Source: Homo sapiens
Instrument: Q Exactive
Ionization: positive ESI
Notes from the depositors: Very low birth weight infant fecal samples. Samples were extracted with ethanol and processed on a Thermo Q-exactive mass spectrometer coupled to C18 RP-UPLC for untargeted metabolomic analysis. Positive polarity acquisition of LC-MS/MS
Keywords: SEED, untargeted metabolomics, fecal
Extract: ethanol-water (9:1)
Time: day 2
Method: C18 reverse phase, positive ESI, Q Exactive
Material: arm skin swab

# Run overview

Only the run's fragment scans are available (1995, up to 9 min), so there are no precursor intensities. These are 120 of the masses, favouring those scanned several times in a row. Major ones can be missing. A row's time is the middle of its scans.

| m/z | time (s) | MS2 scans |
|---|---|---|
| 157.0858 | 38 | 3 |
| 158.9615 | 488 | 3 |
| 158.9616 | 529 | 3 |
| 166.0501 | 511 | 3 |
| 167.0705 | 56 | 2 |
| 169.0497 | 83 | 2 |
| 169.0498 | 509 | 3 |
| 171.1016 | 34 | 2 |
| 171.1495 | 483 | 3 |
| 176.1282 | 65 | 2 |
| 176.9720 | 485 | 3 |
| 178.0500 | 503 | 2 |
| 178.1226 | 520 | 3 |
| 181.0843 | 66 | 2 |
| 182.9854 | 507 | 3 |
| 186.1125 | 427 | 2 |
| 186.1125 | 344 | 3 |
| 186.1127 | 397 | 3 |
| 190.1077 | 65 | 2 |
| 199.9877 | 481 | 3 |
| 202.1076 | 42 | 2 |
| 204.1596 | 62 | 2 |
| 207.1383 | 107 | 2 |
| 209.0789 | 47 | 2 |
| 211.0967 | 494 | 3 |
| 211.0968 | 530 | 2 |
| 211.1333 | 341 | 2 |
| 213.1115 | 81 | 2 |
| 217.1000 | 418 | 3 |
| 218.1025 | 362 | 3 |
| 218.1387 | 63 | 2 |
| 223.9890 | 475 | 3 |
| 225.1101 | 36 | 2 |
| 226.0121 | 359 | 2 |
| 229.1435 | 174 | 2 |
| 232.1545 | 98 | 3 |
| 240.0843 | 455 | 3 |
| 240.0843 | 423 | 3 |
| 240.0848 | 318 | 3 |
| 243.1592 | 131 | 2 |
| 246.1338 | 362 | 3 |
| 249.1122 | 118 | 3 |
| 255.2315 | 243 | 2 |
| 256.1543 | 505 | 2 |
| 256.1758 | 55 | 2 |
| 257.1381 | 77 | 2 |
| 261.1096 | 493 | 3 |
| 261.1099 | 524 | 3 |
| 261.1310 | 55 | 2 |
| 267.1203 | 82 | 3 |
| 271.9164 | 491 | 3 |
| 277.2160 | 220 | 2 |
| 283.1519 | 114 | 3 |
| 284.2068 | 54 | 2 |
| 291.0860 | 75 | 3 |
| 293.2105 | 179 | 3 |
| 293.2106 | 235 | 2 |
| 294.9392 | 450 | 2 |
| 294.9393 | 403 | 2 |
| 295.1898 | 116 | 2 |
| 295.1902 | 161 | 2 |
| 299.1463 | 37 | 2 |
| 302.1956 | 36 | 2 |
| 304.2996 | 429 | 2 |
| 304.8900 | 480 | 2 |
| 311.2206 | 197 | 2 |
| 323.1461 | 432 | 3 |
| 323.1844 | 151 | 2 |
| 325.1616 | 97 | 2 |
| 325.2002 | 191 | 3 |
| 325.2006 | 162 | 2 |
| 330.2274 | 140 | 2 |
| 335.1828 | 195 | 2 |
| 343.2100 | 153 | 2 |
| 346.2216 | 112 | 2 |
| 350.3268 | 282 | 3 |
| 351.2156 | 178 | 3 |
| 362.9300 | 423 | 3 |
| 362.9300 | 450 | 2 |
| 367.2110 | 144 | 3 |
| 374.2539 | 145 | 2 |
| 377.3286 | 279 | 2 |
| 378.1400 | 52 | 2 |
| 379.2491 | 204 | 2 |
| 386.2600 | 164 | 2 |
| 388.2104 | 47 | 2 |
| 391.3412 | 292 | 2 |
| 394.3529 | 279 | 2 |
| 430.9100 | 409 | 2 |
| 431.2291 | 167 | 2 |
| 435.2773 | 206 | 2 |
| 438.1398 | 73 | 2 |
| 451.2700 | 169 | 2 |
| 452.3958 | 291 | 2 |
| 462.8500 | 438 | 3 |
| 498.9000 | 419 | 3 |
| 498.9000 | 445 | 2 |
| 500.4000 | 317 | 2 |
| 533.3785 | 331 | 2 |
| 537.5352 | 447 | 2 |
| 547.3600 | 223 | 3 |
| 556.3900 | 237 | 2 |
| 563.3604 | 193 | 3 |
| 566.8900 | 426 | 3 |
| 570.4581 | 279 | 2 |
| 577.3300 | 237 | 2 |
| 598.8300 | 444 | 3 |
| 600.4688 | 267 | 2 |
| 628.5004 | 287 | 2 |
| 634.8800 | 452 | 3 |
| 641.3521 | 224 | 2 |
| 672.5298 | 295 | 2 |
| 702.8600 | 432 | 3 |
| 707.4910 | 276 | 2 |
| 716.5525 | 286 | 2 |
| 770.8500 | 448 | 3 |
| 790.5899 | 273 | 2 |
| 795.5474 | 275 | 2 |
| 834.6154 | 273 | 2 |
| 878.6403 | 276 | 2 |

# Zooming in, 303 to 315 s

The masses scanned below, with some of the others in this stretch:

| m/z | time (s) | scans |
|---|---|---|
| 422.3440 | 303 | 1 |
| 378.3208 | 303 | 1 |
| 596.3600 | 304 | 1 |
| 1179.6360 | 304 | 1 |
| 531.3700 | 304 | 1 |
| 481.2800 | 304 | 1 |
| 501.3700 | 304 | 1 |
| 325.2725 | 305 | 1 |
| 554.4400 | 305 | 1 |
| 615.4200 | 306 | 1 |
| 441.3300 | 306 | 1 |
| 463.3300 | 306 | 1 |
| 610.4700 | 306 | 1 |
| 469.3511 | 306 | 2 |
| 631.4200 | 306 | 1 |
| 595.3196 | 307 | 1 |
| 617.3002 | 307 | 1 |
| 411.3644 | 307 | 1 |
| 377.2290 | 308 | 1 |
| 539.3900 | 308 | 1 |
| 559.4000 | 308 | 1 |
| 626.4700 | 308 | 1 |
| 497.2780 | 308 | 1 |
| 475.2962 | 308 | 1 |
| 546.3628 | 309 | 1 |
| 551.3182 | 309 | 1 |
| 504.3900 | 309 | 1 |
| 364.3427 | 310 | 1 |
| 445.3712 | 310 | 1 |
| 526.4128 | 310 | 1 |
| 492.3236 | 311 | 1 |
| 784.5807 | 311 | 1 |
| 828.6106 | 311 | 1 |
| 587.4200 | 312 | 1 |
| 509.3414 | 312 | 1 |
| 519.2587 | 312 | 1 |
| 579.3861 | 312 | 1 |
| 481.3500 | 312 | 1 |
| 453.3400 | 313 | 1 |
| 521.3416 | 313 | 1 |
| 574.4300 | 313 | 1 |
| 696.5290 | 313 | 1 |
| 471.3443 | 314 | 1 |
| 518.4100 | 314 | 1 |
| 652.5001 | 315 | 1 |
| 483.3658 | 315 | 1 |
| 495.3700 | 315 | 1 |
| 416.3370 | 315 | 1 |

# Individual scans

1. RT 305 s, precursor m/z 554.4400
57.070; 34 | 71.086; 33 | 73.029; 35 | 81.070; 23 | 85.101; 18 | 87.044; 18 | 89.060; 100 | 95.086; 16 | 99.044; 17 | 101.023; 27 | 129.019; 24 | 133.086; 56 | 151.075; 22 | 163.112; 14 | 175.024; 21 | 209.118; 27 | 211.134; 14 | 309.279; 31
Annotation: Fragments with one fitting formula: 101.023 C4H5O3+, 95.086 C7H11+, 89.060 C4H9O2+, 87.044 C4H7O2+, 85.101 C6H13+, 81.070 C6H9+, 73.029 C3H5O2+, 71.086 C5H11+, 57.070 C4H9+. Often a marker: 89.060 (polyethylene glycol unit); isomers are possible. No formula scored well. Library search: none.

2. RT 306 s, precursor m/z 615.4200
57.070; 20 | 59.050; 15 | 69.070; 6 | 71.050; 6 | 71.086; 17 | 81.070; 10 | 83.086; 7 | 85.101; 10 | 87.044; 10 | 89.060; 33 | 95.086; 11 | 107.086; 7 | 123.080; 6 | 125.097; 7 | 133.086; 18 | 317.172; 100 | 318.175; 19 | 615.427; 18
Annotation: Likely formula C35H60O7 ([M+Na]+, ion C35H60NaO7+). A better scan would help confirm this. Estimated probability 0.84.
Fragment ions:
57.070 = C4H9+
59.050 = C3H7O+
69.070 = C5H9+
71.050 = C4H7O+
71.086 = C5H11+
81.070 = C6H9+
83.086 = C6H11+
85.101 = C6H13+
87.044 = C4H7O2+
95.086 = C7H11+
107.086 = C8H11+
317.172 = C17H26NaO4+
615.427 = C35H60NaO7+ (precursor)

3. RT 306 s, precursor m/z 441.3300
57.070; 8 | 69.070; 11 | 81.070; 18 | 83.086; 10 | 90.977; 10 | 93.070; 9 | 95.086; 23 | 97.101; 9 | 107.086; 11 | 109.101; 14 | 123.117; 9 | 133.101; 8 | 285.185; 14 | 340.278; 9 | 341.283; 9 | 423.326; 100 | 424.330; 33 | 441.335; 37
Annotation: Fragments with one fitting formula: 133.101 C10H13+, 123.117 C9H15+, 109.101 C8H13+, 107.086 C8H11+, 97.101 C7H13+, 95.086 C7H11+, 93.070 C7H9+, 83.086 C6H11+, 81.070 C6H9+, 69.070 C5H9+, 57.070 C4H9+. No formula scored well. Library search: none.

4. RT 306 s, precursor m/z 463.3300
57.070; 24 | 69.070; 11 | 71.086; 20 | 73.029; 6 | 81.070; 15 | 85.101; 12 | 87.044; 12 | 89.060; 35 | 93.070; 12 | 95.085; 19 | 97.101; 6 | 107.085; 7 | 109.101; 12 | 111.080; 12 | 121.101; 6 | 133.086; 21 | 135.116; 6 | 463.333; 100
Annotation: Fragments with one fitting formula: 135.116 C10H15+, 109.101 C8H13+, 107.085 C8H11+, 97.101 C7H13+, 95.085 C7H11+, 93.070 C7H9+, 89.060 C4H9O2+, 87.044 C4H7O2+, 85.101 C6H13+, 81.070 C6H9+, 73.029 C3H5O2+, 71.086 C5H11+, 69.070 C5H9+, 57.070 C4H9+. Often a marker: 89.060 (polyethylene glycol unit); isomers are possible. No formula scored well. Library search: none.

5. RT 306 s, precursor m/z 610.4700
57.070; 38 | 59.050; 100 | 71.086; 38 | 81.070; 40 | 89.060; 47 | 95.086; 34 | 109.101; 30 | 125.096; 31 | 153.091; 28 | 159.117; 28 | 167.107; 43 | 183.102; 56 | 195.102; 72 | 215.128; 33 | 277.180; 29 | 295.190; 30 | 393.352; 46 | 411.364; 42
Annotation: Best ion formula, uncertain: C35H64NO7+. Estimated probability 0.54.
Fragment ions:
57.070 = C4H9+
59.050 = C3H7O+
71.086 = C5H11+
81.070 = C6H9+
95.086 = C7H11+
109.101 = C8H13+
153.091 = C9H13O2+
159.117 = C12H15+
167.107 = C10H15O2+
183.102 = C10H15O3+
195.102 = C11H15O3+
215.128 = C11H19O4+
277.180 = C17H25O3+
295.190 = C17H27O4+
Possible structures for C35H60O7 [M+NH4]+ (probability):
CCCCCCCCCCCCC(O)C1CCC(C(O)CCCCC(=O)CC2CCCC(CC3=CC(C)OC3=O)O2)O1 (0.20)
CCCCCCCCC(O)C1CCC(C2CCC(C(O)CCCCC(=O)CCCCCCCC3=CC(C)OC3=O)O2)O1 (0.05)
none of these (0.75)

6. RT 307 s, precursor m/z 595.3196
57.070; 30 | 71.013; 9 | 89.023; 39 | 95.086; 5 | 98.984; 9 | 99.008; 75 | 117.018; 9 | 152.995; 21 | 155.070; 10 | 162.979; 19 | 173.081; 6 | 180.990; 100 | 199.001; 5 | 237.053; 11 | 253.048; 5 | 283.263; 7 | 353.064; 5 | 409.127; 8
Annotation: Best ion formula, uncertain: C28H52O11P+. Estimated probability 0.65.
Fragment ions:
57.070 = C4H9+
71.013 = C3H3O2+
89.023 = C3H5O3+
95.086 = C7H11+
98.984 = H4O4P+
99.008 = C4H3O3+
117.018 = C4H5O4+
152.995 = C3H6O5P+
155.070 = C8H11O3+
162.979 = C4H4O5P+
173.081 = C8H13O4+
180.990 = C4H6O6P+
199.001 = C4H8O7P+
237.053 = C8H14O6P+
253.048 = C8H14O7P+
283.263 = C18H35O2+
353.064 = C12H18O10P+
409.127 = C16H26O10P+ (loss of C12H26O)

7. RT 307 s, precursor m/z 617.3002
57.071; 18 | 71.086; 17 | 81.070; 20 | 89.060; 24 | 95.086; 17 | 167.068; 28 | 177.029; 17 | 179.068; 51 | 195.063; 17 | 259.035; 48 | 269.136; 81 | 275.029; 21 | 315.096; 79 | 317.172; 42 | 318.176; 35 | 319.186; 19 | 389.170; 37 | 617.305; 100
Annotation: Fragments with one fitting formula: 95.086 C7H11+, 89.060 C4H9O2+, 81.070 C6H9+, 71.086 C5H11+, 57.071 C4H9+. Often a marker: 89.060 (polyethylene glycol unit); isomers are possible. No formula scored well. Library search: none.

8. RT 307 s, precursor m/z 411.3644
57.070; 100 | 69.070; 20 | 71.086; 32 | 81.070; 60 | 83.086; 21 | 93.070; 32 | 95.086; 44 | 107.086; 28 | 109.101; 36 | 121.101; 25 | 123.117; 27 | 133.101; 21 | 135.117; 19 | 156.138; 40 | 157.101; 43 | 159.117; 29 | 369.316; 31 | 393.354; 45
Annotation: Best ion formula, uncertain: C29H47O+. A better scan would help confirm this. Estimated probability 0.88.
Fragment ions:
57.070 = C4H9+
69.070 = C5H9+
71.086 = C5H11+
81.070 = C6H9+
83.086 = C6H11+
93.070 = C7H9+
95.086 = C7H11+
107.086 = C8H11+
109.101 = C8H13+
123.117 = C9H15+
133.101 = C10H13+
135.117 = C10H15+
157.101 = C12H13+
159.117 = C12H15+
369.316 = C26H41O+ (loss of C3H6)
393.354 = C29H45+ (loss of H2O)

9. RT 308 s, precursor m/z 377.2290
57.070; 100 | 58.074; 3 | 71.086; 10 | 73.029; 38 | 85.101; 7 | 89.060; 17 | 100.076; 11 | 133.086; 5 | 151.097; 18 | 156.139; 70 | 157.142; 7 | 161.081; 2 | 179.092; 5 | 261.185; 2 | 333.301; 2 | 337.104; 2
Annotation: Fragments with one fitting formula: 89.060 C4H9O2+, 85.101 C6H13+, 73.029 C3H5O2+, 71.086 C5H11+, 57.070 C4H9+. Often a marker: 89.060 (polyethylene glycol unit); isomers are possible. Candidate ion formulas, none certain: C17H33N2O7+, score 0.31. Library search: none.

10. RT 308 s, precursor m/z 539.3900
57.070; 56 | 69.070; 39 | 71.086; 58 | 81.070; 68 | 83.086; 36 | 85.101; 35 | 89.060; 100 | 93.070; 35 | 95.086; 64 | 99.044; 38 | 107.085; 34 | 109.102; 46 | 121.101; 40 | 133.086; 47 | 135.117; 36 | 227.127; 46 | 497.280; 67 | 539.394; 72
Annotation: Fragments with one fitting formula: 135.117 C10H15+, 109.102 C8H13+, 107.085 C8H11+, 95.086 C7H11+, 93.070 C7H9+, 89.060 C4H9O2+, 85.101 C6H13+, 83.086 C6H11+, 81.070 C6H9+, 71.086 C5H11+, 69.070 C5H9+, 57.070 C4H9+. Often a marker: 89.060 (polyethylene glycol unit); isomers are possible. No formula scored well. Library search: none.

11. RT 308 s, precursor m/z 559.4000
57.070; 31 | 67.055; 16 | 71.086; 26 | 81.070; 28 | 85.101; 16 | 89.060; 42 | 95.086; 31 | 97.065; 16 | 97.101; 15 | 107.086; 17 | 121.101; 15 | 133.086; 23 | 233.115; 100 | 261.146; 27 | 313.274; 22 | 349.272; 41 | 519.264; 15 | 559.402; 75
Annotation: Fragments with one fitting formula: 133.086 C6H13O3+, 107.086 C8H11+, 97.101 C7H13+, 95.086 C7H11+, 89.060 C4H9O2+, 85.101 C6H13+, 81.070 C6H9+, 71.086 C5H11+, 67.055 C5H7+, 57.070 C4H9+. Often a marker: 133.086 (polyethylene glycol unit), 89.060 (polyethylene glycol unit); isomers are possible. No formula scored well. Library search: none.

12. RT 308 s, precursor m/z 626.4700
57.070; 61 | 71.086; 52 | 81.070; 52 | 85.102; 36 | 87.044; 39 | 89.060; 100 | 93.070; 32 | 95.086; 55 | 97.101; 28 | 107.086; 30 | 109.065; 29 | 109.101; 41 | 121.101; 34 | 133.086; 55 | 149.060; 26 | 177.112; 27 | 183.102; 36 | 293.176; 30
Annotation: Fragments with one fitting formula: 109.101 C8H13+, 107.086 C8H11+, 97.101 C7H13+, 95.086 C7H11+, 93.070 C7H9+, 89.060 C4H9O2+, 87.044 C4H7O2+, 85.102 C6H13+, 81.070 C6H9+, 71.086 C5H11+, 57.070 C4H9+. Often a marker: 89.060 (polyethylene glycol unit); isomers are possible. No formula scored well. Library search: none.

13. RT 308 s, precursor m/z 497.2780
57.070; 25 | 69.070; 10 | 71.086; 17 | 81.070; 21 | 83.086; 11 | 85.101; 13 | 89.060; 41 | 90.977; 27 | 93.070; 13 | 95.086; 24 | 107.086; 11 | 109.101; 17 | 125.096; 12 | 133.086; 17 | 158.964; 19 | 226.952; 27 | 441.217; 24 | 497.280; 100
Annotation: Likely formula C28H43O4P ([M+Na]+, ion C28H43NaO4P+). This ion alone may not settle the call. Estimated probability 0.75.
Fragment ions:
57.070 = C4H9+
69.070 = C5H9+
71.086 = C5H11+
81.070 = C6H9+
83.086 = C6H11+
85.101 = C6H13+
93.070 = C7H9+
95.086 = C7H11+
107.086 = C8H11+
109.101 = C8H13+
441.217 = C24H35NaO4P+ (loss of C4H8)
497.280 = C28H43NaO4P+ (precursor)

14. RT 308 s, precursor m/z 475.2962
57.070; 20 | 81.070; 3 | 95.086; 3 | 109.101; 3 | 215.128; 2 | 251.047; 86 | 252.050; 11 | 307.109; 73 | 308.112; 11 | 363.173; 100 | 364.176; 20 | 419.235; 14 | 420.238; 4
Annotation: Appears at about the same time as scan 13, and together they fit one molecule, C28H43O4P, as [M+Na]+ there and [M+H]+ here. Tentatively bis(2,4-ditert-butylphenyl) hydrogen phosphate, CC(C)(C)c1ccc(OP(=O)(O)Oc2ccc(C(C)(C)C)cc2C(C)(C)C)c(C(C)(C)C)c1 (C28H43O4P, [M+H]+). Estimated probability 0.57. Class: Organic phosphoric acids and derivatives.
Fragment ions:
57.070 = C4H9+
251.047 = C12H12O4P+
307.109 = C16H20O4P+ (loss of C12H24)
363.173 = C20H28O4P+ (loss of C8H16)
419.235 = C24H36O4P+ (loss of C4H8)
Possible structures for C28H43O4P [M+H]+ (probability):
bis(2,4-ditert-butylphenyl) hydrogen phosphate, CC(C)(C)c1ccc(OP(=O)(O)Oc2ccc(C(C)(C)C)cc2C(C)(C)C)c(C(C)(C)C)c1 (0.57)
none of these (0.43)

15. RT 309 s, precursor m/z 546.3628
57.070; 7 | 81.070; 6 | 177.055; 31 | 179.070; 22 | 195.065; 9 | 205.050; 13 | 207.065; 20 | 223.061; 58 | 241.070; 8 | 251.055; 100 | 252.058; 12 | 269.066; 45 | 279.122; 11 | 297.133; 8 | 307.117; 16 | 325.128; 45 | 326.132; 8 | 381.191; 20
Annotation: Likely formula C28H48O9 ([M+NH4]+, ion C28H52NO9+). Estimated probability 0.88.
Fragment ions:
57.070 = C4H9+
81.070 = C6H9+
177.055 = C10H9O3+
179.070 = C10H11O3+
195.065 = C10H11O4+
205.050 = C11H9O4+
207.065 = C11H11O4+
223.061 = C11H11O5+
241.070 = C11H13O6+
251.055 = C12H11O6+
269.066 = C12H13O7+
279.122 = C15H19O5+
297.133 = C15H21O6+

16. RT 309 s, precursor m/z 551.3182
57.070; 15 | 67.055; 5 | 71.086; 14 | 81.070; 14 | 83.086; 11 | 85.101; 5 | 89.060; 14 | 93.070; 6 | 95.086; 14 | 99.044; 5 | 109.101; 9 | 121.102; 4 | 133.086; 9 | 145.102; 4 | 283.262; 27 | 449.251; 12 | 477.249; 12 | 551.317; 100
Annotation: Appears at about the same time as scan 15, and the two masses fit one molecule, C28H48O9, as [M+NH4]+ there and [M+Na]+ here. The ion is then C28H48NaO9+.
Fragment ions:
57.070 = C4H9+
67.055 = C5H7+
71.086 = C5H11+
81.070 = C6H9+
83.086 = C6H11+
85.101 = C6H13+
89.060 = C4H9O2+
93.070 = C7H9+
95.086 = C7H11+
99.044 = C5H7O2+
109.101 = C8H13+
133.086 = C6H13O3+
145.102 = C11H13+
283.262 = C18H35O2+
477.249 = C24H38NaO8+ (loss of C4H10O)
551.317 = C28H48NaO9+ (precursor)

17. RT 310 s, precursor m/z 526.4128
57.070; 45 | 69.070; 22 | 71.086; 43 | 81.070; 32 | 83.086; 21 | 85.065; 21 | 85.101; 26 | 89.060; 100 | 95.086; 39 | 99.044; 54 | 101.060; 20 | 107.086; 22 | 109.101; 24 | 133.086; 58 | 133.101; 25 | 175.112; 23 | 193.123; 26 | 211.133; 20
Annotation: Likely formula C30H52O6 ([M+NH4]+, ion C30H56NO6+). A better scan would help confirm this. Estimated probability 0.77.
Fragment ions:
57.070 = C4H9+
69.070 = C5H9+
71.086 = C5H11+
81.070 = C6H9+
83.086 = C6H11+
85.065 = C5H9O+
85.101 = C6H13+
95.086 = C7H11+
99.044 = C5H7O2+
101.060 = C5H9O2+
107.086 = C8H11+
109.101 = C8H13+
133.101 = C10H13+
175.112 = C12H15O+
193.123 = C12H17O2+
211.133 = C12H19O3+

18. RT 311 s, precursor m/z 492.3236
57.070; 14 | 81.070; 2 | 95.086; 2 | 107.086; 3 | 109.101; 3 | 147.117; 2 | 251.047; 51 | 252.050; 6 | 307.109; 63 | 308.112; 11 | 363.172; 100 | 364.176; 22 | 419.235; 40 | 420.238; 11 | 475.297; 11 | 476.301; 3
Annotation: Comes out with scan 14, and the two masses fit one molecule, C28H43O4P, as [M+H]+ there and [M+NH4]+ here. Tentatively bis(2,4-ditert-butylphenyl) hydrogen phosphate, CC(C)(C)c1ccc(OP(=O)(O)Oc2ccc(C(C)(C)C)cc2C(C)(C)C)c(C(C)(C)C)c1 (C28H43O4P, [M+NH4]+). Estimated probability 0.64. Class: Organic phosphoric acids and derivatives.
Fragment ions:
57.070 = C4H9+
251.047 = C12H12O4P+
307.109 = C16H20O4P+ (loss of C12H27N)
363.172 = C20H28O4P+ (loss of C8H19N)
419.235 = C24H36O4P+ (loss of C4H11N)
475.297 = C28H44O4P+ (loss of NH3)
Possible structures for C28H43O4P [M+NH4]+ (probability):
bis(2,4-ditert-butylphenyl) hydrogen phosphate, CC(C)(C)c1ccc(OP(=O)(O)Oc2ccc(C(C)(C)C)cc2C(C)(C)C)c(C(C)(C)C)c1 (0.64)
bis(2,6-ditert-butylphenyl) hydrogen phosphate, CC(C)(C)c1cccc(C(C)(C)C)c1OP(=O)(O)Oc1c(C(C)(C)C)cccc1C(C)(C)C (0.04)
bis(3,5-ditert-butylphenyl) hydrogen phosphate, CC(C)(C)c1cc(OP(=O)(O)Oc2cc(C(C)(C)C)cc(C(C)(C)C)c2)cc(C(C)(C)C)c1 (0.03)
none of these (0.29)

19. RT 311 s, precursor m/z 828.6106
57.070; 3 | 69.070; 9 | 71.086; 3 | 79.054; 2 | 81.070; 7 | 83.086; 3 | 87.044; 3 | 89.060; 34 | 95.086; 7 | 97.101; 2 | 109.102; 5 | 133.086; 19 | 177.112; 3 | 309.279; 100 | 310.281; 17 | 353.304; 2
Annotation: Tentatively CCCCCCCCC=CCCCCCCCC(=O)OCCOCCOCCOCCOCCOCCOCCOCCOCCOCCOCCOCCO or a related isomer (C42H82O14, [M+NH4]+). Estimated probability 0.67.
Fragment ions:
69.070 = C5H9+
81.070 = C6H9+
89.060 = C4H9O2+
95.086 = C7H11+
109.102 = C8H13+
133.086 = C6H13O3+
309.279 = C20H37O2+

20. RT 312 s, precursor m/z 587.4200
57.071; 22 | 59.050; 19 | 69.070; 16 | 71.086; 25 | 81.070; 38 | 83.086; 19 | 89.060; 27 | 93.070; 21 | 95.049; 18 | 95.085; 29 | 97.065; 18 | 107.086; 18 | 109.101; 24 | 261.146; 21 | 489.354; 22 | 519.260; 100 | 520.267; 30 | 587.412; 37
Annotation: Fragments with one fitting formula: 109.101 C8H13+, 107.086 C8H11+, 95.085 C7H11+, 93.070 C7H9+, 89.060 C4H9O2+, 83.086 C6H11+, 81.070 C6H9+, 71.086 C5H11+, 69.070 C5H9+, 59.050 C3H7O+, 57.071 C4H9+. Often a marker: 89.060 (polyethylene glycol unit); isomers are possible. No formula scored well. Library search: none.

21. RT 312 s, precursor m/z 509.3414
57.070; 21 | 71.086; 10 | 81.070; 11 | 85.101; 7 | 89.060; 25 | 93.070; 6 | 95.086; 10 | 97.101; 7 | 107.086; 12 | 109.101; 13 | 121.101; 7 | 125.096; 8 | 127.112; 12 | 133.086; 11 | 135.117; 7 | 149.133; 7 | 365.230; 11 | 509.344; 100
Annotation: Best ion formula, uncertain: C27H50NaO7+.
Fragment ions:
57.070 = C4H9+
71.086 = C5H11+
81.070 = C6H9+
85.101 = C6H13+
93.070 = C7H9+
95.086 = C7H11+
97.101 = C7H13+
107.086 = C8H11+
109.101 = C8H13+
127.112 = C8H15O+
135.117 = C10H15+
149.133 = C11H17+
365.230 = C19H34NaO5+ (loss of C8H16O2)
509.344 = C27H50NaO7+ (precursor)

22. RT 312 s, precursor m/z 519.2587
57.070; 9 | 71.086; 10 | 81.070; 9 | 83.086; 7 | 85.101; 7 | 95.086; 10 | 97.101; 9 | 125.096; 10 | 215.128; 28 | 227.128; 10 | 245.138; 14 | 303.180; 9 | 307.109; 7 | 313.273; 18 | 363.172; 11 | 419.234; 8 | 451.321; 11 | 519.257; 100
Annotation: Elutes with scan 14, and the two masses fit one molecule, C28H43O4P, as [M+H]+ there and [M+2Na-H]+ here. Without that clue: Fragments with one fitting formula: 97.101 C7H13+, 95.086 C7H11+, 85.101 C6H13+, 83.086 C6H11+, 81.070 C6H9+, 71.086 C5H11+, 57.070 C4H9+. No formula scored well. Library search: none.

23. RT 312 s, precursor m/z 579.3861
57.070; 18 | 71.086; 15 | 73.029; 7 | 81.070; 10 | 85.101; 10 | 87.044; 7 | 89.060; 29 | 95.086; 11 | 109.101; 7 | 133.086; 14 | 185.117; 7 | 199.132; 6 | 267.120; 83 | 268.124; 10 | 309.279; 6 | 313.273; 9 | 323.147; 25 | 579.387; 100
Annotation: Likely formula C31H56O8 ([M+Na]+, ion C31H56NaO8+). Estimated probability 0.81.
Fragment ions:
57.070 = C4H9+
71.086 = C5H11+
73.029 = C3H5O2+
81.070 = C6H9+
85.101 = C6H13+
87.044 = C4H7O2+
95.086 = C7H11+
109.101 = C8H13+
185.117 = C10H17O3+
199.132 = C11H19O3+
267.120 = C12H20NaO5+
309.279 = C20H37O2+
313.273 = C19H37O3+
323.147 = C15H24NaO6+
579.387 = C31H56NaO8+ (precursor)

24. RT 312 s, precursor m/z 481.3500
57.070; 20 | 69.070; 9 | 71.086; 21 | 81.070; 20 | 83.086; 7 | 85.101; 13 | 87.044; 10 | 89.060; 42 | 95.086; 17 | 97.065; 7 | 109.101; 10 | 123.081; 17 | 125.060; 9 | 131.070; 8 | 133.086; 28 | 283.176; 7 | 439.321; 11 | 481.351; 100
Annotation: Best ion formula, uncertain: C28H49O6+. May be an in-source fragment. Estimated probability 0.61.
Fragment ions:
57.070 = C4H9+
69.070 = C5H9+
71.086 = C5H11+
81.070 = C6H9+
83.086 = C6H11+
85.101 = C6H13+
87.044 = C4H7O2+
95.086 = C7H11+
97.065 = C6H9O+
109.101 = C8H13+
125.060 = C7H9O2+
131.070 = C6H11O3+
481.351 = C28H49O6+ (precursor)

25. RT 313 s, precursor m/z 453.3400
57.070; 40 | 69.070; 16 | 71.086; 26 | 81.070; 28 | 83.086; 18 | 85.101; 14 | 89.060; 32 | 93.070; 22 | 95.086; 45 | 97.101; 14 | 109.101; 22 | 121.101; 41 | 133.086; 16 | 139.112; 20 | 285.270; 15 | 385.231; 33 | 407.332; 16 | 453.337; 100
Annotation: Fragments with one fitting formula: 109.101 C8H13+, 97.101 C7H13+, 95.086 C7H11+, 93.070 C7H9+, 89.060 C4H9O2+, 85.101 C6H13+, 83.086 C6H11+, 81.070 C6H9+, 71.086 C5H11+, 69.070 C5H9+, 57.070 C4H9+. Often a marker: 89.060 (polyethylene glycol unit); isomers are possible. Candidate ion formulas, none certain: C23H49O8+, score 0.45. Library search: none.

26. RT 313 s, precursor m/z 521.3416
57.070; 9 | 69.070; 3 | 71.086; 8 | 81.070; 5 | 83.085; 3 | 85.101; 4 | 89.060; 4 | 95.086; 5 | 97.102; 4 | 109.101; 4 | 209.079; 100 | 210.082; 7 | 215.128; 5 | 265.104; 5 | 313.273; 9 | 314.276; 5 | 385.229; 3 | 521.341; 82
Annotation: Fragments with one fitting formula: 95.086 C7H11+, 81.070 C6H9+, 71.086 C5H11+, 57.070 C4H9+. No formula scored well. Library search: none.

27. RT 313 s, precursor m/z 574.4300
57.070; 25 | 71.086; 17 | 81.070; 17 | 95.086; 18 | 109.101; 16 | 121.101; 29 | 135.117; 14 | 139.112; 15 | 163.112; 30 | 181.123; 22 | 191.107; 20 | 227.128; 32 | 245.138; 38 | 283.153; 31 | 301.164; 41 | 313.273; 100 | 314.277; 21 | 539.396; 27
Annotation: Appears at about the same time as scan 23, and the two masses fit one molecule, C31H56O8, as [M+Na]+ there and [M+NH4]+ here. That would make the ion C31H60NO8+.
Fragment ions:
57.070 = C4H9+
71.086 = C5H11+
81.070 = C6H9+
95.086 = C7H11+
109.101 = C8H13+
135.117 = C10H15+
139.112 = C9H15O+
163.112 = C11H15O+
181.123 = C11H17O2+
191.107 = C12H15O2+
227.128 = C12H19O4+
245.138 = C12H21O5+
283.153 = C15H23O5+
301.164 = C15H25O6+
313.273 = C19H37O3+
539.396 = C31H55O7+ (loss of H2O + NH3)

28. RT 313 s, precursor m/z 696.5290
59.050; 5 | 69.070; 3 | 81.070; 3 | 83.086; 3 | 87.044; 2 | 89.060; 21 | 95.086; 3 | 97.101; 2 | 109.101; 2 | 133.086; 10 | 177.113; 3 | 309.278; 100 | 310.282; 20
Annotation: Tentatively CCCCCCCCC=CCCCCCCCC(=O)OCCOCCOCCOCCOCCOCCOCCOCCOCCO or a related isomer (C36H70O11, [M+NH4]+). Estimated probability 0.65. Class: Fatty Acyls.
Fragment ions:
59.050 = C3H7O+
89.060 = C4H9O2+
133.086 = C6H13O3+
309.278 = C20H37O2+

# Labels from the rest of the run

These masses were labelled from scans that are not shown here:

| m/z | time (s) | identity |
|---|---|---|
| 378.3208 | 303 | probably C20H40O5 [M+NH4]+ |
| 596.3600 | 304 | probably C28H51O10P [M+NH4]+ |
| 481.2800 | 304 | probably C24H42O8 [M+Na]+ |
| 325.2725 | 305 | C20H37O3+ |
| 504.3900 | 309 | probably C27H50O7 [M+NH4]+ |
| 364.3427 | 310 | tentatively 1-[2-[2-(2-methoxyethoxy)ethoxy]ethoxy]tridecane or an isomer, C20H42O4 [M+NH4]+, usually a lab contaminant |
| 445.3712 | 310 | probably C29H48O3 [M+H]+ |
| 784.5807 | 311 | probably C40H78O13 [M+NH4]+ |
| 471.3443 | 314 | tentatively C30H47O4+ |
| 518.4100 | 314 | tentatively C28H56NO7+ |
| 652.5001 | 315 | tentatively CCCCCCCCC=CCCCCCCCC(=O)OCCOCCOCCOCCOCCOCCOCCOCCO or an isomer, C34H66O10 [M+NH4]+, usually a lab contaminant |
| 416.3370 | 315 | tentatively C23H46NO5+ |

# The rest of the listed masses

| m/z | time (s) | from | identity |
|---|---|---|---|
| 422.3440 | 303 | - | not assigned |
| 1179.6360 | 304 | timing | probably [2M+Na]+ of the molecule that gives 596.3600 (C28H51O10P) |
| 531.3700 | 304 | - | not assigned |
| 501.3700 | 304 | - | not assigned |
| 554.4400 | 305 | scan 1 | not assigned |
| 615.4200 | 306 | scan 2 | probably C35H60O7 [M+Na]+ |
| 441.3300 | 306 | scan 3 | not assigned |
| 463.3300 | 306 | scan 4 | not assigned |
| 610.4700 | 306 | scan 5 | tentatively C35H64NO7+ |
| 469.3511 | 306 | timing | probably [M+H-H2O]+ of the molecule that gives 504.3900 (C27H50O7) |
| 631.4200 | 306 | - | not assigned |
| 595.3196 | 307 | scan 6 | tentatively C28H52O11P+ |
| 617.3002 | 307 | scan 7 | not assigned |
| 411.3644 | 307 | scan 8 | tentatively C29H47O+ |
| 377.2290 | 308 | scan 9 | not assigned |
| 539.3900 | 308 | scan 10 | not assigned |
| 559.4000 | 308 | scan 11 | not assigned |
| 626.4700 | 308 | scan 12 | not assigned |
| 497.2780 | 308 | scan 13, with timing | probably [M+Na]+ of the molecule that gives 475.2962 (C28H43O4P), usually a lab contaminant |
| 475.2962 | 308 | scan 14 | tentatively bis(2,4-ditert-butylphenyl) hydrogen phosphate, C28H43O4P [M+H]+, usually a lab contaminant |
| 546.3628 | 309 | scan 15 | probably C28H48O9 [M+NH4]+ |
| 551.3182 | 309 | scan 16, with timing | probably [M+Na]+ of the molecule that gives 546.3628 (C28H48O9) |
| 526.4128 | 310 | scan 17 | probably C30H52O6 [M+NH4]+ |
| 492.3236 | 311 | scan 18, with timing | probably [M+NH4]+ of the molecule that gives 475.2962 (C28H43O4P), usually a lab contaminant |
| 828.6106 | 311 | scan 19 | tentatively CCCCCCCCC=CCCCCCCCC(=O)OCCOCCOCCOCCOCCOCCOCCOCCOCCOCCOCCOCCO or an isomer, C42H82O14 [M+NH4]+, usually a lab contaminant |
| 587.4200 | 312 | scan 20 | not assigned |
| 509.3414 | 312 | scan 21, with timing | probably [M+Na]+ of the molecule that gives 504.3900 (C27H50O7) |
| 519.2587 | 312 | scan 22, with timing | probably [M+2Na-H]+ of the molecule that gives 475.2962 (C28H43O4P), usually a lab contaminant |
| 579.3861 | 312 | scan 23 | probably C31H56O8 [M+Na]+ |
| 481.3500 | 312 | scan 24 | tentatively C28H49O6+ |
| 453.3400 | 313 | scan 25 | not assigned |
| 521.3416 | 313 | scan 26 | not assigned |
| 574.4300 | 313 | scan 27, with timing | probably [M+NH4]+ of the molecule that gives 579.3861 (C31H56O8) |
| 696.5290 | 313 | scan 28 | tentatively CCCCCCCCC=CCCCCCCCC(=O)OCCOCCOCCOCCOCCOCCOCCOCCOCCO or an isomer, C36H70O11 [M+NH4]+, usually a lab contaminant |
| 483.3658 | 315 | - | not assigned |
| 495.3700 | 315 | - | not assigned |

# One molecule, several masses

- At 304 s, 2 masses probably come from one molecule, C28H51O10P: 596.3600 [M+NH4]+ and 1179.6360 [2M+Na]+.
- At 308 s, 4 masses probably come from one molecule, tentatively bis(2,4-ditert-butylphenyl) hydrogen phosphate (C28H43O4P), usually a lab contaminant: 475.2962 [M+H]+, 497.2780 [M+Na]+, 492.3236 [M+NH4]+ and 519.2587 [M+2Na-H]+.
- At 309 s, 2 masses probably come from one molecule, C28H48O9: 546.3628 [M+NH4]+ and 551.3182 [M+Na]+.
- At 309 s, 3 masses probably come from one molecule, C27H50O7: 504.3900 [M+NH4]+, 509.3414 [M+Na]+ and 469.3511 [M+H-H2O]+.
- At 312 s, 2 masses probably come from one molecule, C31H56O8: 579.3861 [M+Na]+ and 574.4300 [M+NH4]+.